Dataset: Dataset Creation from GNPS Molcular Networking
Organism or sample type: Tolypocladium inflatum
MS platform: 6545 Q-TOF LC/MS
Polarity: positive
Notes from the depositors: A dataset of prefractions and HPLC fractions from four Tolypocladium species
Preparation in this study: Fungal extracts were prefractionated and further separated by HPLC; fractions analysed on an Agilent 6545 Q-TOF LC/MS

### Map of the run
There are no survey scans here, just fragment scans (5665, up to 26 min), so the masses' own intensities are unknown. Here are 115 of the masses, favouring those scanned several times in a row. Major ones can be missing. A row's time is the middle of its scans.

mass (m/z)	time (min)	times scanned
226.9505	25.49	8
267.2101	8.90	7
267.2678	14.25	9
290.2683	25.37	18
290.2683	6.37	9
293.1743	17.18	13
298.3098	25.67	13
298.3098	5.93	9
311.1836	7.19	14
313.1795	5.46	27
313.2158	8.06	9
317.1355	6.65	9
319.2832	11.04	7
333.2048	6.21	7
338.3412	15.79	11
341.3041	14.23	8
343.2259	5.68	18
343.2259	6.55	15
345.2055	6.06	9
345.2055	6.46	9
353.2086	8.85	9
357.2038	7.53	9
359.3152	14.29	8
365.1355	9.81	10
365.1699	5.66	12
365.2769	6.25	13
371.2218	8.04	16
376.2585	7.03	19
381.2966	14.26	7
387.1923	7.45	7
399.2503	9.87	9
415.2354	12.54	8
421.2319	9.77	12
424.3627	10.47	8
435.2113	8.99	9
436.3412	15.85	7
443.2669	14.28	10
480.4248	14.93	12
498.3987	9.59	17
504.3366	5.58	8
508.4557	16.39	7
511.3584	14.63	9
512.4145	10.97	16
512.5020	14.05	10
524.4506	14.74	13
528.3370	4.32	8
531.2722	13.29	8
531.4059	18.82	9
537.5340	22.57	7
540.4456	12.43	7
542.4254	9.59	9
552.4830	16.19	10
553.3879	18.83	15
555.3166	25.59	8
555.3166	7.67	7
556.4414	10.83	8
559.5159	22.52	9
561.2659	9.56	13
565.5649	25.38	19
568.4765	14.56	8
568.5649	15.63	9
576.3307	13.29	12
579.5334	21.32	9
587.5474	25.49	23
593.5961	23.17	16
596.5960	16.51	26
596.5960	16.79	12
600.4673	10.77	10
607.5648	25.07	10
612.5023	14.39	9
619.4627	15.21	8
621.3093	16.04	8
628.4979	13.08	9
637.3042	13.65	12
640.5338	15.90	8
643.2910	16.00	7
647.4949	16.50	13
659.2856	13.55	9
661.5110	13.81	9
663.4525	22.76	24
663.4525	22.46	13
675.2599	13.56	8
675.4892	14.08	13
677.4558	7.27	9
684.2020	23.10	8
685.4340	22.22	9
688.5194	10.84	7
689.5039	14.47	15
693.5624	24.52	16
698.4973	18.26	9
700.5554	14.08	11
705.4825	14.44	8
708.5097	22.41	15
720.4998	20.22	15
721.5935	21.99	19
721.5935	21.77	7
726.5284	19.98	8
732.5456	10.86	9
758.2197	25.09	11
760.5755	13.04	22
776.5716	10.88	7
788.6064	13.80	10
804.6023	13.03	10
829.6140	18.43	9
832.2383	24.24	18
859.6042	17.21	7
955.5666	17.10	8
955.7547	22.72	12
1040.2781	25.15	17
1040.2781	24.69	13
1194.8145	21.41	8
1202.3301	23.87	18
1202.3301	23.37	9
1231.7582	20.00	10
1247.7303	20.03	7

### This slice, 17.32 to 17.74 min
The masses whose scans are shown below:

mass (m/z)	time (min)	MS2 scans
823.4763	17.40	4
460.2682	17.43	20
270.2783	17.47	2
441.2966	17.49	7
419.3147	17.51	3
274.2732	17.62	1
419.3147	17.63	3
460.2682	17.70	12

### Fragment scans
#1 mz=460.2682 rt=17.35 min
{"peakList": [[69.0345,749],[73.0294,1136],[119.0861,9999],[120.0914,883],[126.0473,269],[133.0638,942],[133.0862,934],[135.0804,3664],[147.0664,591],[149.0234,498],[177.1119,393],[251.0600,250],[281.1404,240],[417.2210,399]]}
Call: Tentative composition C26H38NO6+. A better scan would help confirm this. Confidence 0.89.
Peak assignments: 119.0861: C9H11+; 133.0638: C9H9O+; 135.0804: C9H11O+; 149.0234: C8H5O3+

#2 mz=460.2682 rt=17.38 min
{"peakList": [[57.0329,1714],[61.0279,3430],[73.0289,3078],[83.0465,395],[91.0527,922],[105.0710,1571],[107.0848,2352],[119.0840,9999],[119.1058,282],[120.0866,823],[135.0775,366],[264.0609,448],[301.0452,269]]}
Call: The ion is C26H38NO6+.

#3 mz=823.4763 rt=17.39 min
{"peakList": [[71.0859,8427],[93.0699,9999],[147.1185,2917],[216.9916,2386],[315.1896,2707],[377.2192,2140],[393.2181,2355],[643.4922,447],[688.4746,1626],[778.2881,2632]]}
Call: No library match. No formula scored well. Fragments with one fitting formula: 93.0699 C7H9+, 71.0859 C5H11+.

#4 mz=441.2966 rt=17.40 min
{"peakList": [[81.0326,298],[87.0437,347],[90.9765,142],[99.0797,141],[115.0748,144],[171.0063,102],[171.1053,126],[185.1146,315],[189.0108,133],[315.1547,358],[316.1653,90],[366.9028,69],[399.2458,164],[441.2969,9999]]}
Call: Likely formula C26H42O4 ([M+Na]+, ion C26H42NaO4+). Confidence 0.71.
Peak assignments: 81.0326: C5H5O+; 87.0437: C4H7O2+; 99.0797: C6H11O+; 115.0748: C6H11O2+; 185.1146: C8H18NaO3+; 315.1547: C17H24NaO4+ loss of C9H18; 316.1653: C17H25NaO4+•; 441.2969: precursor

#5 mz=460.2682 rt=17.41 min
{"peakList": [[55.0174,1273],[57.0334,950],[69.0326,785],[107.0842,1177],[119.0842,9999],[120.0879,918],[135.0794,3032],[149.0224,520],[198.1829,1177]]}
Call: Tentative composition C26H38NO6+. A better scan would help confirm this.

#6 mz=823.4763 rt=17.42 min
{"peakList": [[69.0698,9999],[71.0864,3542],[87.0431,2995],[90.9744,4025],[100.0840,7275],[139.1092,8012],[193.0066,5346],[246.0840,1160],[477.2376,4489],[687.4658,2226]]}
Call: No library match. No formula scored well. Fragments with one fitting formula: 87.0431 C4H7O2+, 71.0864 C5H11+, 69.0698 C5H9+.

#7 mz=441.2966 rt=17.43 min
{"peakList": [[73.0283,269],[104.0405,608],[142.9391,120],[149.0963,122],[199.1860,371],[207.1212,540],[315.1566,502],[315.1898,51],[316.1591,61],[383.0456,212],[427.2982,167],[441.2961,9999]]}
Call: Tentative composition C26H42NaO4+.

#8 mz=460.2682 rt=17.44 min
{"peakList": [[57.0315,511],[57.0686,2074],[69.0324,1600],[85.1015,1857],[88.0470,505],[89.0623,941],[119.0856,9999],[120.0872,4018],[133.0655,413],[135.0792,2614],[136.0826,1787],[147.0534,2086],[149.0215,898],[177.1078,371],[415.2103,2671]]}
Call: Tentative composition C26H38NO6+. A better scan would help confirm this. Confidence 0.89.
Peak assignments: 69.0324: C4H5O+; 85.1015: C6H13+; 119.0856: C9H11+; 133.0655: C9H9O+; 135.0792: C9H11O+; 415.2103: C24H31O6+ loss of C2H7N

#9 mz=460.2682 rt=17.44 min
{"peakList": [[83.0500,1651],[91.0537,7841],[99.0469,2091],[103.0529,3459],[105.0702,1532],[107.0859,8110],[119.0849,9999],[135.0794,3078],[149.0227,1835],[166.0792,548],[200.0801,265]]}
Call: Tentative composition C26H38NO6+. A better scan would help confirm this. Confidence 0.89.
Peak assignments: 83.0500: C5H7O+; 91.0537: C7H7+; 105.0702: C8H9+; 107.0859: C8H11+; 119.0849: C9H11+; 135.0794: C9H11O+; 149.0227: C8H5O3+

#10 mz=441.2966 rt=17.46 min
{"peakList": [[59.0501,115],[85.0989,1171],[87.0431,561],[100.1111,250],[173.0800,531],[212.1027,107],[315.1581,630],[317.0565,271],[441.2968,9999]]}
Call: Tentative composition C26H42NaO4+. Confidence 0.58.
Ranked candidates for C26H42O4 [M+Na]+: 0.29 Diisononyl phthalate, CC(C)CCCCCCOC(=O)c1ccccc1C(=O)OCCCCCCC(C)C; 0.05 bis(2-ethylheptyl) benzene-1,2-dicarboxylate, CCCCCC(CC)COC(=O)c1ccccc1C(=O)OCC(CC)CCCCC; 0.66 none of these
Peak assignments: 59.0501: C3H7O+; 87.0431: C4H7O2+; 173.0800: C8H13O4+; 315.1581: C17H24NaO4+ loss of C9H18; 441.2968: precursor

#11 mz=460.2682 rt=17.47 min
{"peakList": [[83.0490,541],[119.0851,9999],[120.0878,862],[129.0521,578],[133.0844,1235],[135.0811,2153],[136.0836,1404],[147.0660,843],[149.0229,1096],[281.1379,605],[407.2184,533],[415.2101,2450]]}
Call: Tentative composition C26H38NO6+. A better scan would help confirm this. Confidence 0.89.
Peak assignments: 83.0490: C5H7O+; 119.0851: C9H11+; 135.0811: C9H11O+; 147.0660: C6H11O4+; 149.0229: C8H5O3+; 281.1379: C15H21O5+ loss of C11H17NO; 415.2101: C24H31O6+ loss of C2H7N

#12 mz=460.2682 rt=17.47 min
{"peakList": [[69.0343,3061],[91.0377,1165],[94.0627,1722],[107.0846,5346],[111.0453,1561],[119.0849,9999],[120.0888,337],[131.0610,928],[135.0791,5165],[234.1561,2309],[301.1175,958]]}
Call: Tentative composition C26H38NO6+. A better scan would help confirm this. Confidence 0.89.
Peak assignments: 69.0343: C4H5O+; 107.0846: C8H11+; 119.0849: C9H11+

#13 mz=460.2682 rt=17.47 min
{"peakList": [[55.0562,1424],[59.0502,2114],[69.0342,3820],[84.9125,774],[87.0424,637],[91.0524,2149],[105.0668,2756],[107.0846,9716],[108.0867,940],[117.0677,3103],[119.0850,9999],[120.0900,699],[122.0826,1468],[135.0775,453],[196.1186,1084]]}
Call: Tentative composition C26H38NO6+. A better scan would help confirm this. Confidence 0.89.
Peak assignments: 69.0342: C4H5O+; 107.0846: C8H11+; 119.0850: C9H11+; 196.1186: C7H18NO5+

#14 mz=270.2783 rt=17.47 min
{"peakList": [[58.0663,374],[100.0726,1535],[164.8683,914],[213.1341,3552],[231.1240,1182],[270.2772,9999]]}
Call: Tentative composition C17H36NO+. A better scan would help confirm this.

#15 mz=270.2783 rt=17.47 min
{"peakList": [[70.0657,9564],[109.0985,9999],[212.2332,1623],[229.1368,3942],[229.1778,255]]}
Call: The ion is C17H36NO+. Some main peaks are unassigned, so the spectrum may be mixed.

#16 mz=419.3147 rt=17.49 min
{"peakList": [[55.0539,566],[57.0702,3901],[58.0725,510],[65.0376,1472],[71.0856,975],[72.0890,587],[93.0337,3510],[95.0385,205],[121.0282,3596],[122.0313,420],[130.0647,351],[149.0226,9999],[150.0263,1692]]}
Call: Putatively Diisononyl phthalate (C26H42O4, [M+H]+): CC(C)CCCCCCOC(=O)c1ccccc1C(=O)OCCCCCCC(C)C No standard was run, so an isomer is possible.
Peak assignments: 57.0702: C4H9+; 65.0376: C5H5+; 71.0856: C5H11+; 93.0337: C6H5O+; 121.0282: C7H5O2+; 149.0226: C8H5O3+

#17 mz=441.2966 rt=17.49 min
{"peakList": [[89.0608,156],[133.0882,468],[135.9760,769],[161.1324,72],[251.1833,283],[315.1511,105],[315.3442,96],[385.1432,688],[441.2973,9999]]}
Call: Tentative composition C26H42NaO4+. A better scan would help confirm this.

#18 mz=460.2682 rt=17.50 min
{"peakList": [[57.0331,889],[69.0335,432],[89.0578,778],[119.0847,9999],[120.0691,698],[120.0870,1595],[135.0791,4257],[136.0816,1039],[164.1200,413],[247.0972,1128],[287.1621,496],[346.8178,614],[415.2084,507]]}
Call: Tentative composition C26H38NO6+. A better scan would help confirm this. Confidence 0.89.
Peak assignments: 57.0331: C3H5O+; 69.0335: C4H5O+; 119.0847: C9H11+; 247.0972: C14H15O4+; 287.1621: C18H23O3+ loss of C8H15NO3; 415.2084: C24H31O6+ loss of C2H7N

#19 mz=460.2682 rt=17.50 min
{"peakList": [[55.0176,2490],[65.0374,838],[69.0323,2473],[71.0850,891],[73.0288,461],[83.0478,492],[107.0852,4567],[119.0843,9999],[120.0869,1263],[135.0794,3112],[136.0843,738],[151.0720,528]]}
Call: Tentative composition C26H38NO6+. A better scan would help confirm this.

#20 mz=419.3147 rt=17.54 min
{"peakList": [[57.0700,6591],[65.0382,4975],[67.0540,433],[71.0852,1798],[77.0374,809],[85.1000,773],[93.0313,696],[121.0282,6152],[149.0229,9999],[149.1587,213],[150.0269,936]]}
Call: Diisononyl phthalate, C26H42O4, [M+H]+, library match (level 2). SMILES CC(C)CCCCCCOC(=O)c1ccccc1C(=O)OCCCCCCC(C)C No standard was run, so an isomer is possible.
Peak assignments: 57.0700: C4H9+; 65.0382: C5H5+; 71.0852: C5H11+; 121.0282: C7H5O2+; 149.0229: C8H5O3+

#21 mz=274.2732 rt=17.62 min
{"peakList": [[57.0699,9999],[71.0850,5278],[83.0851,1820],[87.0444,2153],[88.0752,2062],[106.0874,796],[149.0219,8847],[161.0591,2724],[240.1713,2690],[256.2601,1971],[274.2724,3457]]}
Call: Tentative composition C16H36NO2+. The call may need more than this one scan. Confidence 0.75.
Ranked candidates for C16H35NO2 [M+H]+: 0.49 Lauryldiethanolamine, CCCCCCCCCCCCN(CCO)CCO; 0.51 none of these
Peak assignments: 57.0699: C4H9+; 71.0850: C5H11+; 83.0851: C6H11+; 87.0444: C4H7O2+; 88.0752: C4H10NO+ loss of C12H26O; 274.2724: precursor

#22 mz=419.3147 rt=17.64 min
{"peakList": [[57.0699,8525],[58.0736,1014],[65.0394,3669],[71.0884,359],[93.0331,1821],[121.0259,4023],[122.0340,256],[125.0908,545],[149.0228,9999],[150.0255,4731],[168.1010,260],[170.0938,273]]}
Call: Level 2: Diisononyl phthalate | C26H42O4 | [M+H]+ | CC(C)CCCCCCOC(=O)c1ccccc1C(=O)OCCCCCCC(C)C Isomers are not excluded.
Peak assignments: 57.0699: C4H9+; 65.0394: C5H5+; 93.0331: C6H5O+; 149.0228: C8H5O3+

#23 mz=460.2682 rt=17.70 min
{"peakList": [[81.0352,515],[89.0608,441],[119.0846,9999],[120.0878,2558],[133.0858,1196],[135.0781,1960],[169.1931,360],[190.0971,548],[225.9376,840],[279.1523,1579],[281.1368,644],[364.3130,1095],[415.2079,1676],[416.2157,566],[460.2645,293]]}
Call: The ion is C26H38NO6+. A better scan would help confirm this. Confidence 0.96.
Peak assignments: 119.0846: C9H11+; 281.1368: C15H21O5+ loss of C11H17NO; 460.2645: precursor

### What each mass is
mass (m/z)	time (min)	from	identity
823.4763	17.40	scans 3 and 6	unassigned
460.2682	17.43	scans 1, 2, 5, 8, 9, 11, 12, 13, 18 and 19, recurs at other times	tentatively C26H38NO6+ (perhaps background, or a peak's tail)
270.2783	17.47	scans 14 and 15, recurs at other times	tentatively C17H36NO+ (perhaps background, or a peak's tail)
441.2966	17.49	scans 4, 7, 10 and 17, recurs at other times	probably C26H42O4 [M+Na]+ (perhaps background, or a peak's tail)
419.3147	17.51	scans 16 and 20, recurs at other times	putatively Diisononyl phthalate or an isomer, C26H42O4 [M+H]+, usually a lab contaminant (perhaps background, or a peak's tail)
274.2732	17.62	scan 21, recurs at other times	tentatively C16H36NO2+ (perhaps background, or a peak's tail)
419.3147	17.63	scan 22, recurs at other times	putatively Diisononyl phthalate or an isomer, C26H42O4 [M+H]+, usually a lab contaminant (perhaps background, or a peak's tail)
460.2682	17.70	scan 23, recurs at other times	probably C26H38NO6+ (perhaps background, or a peak's tail)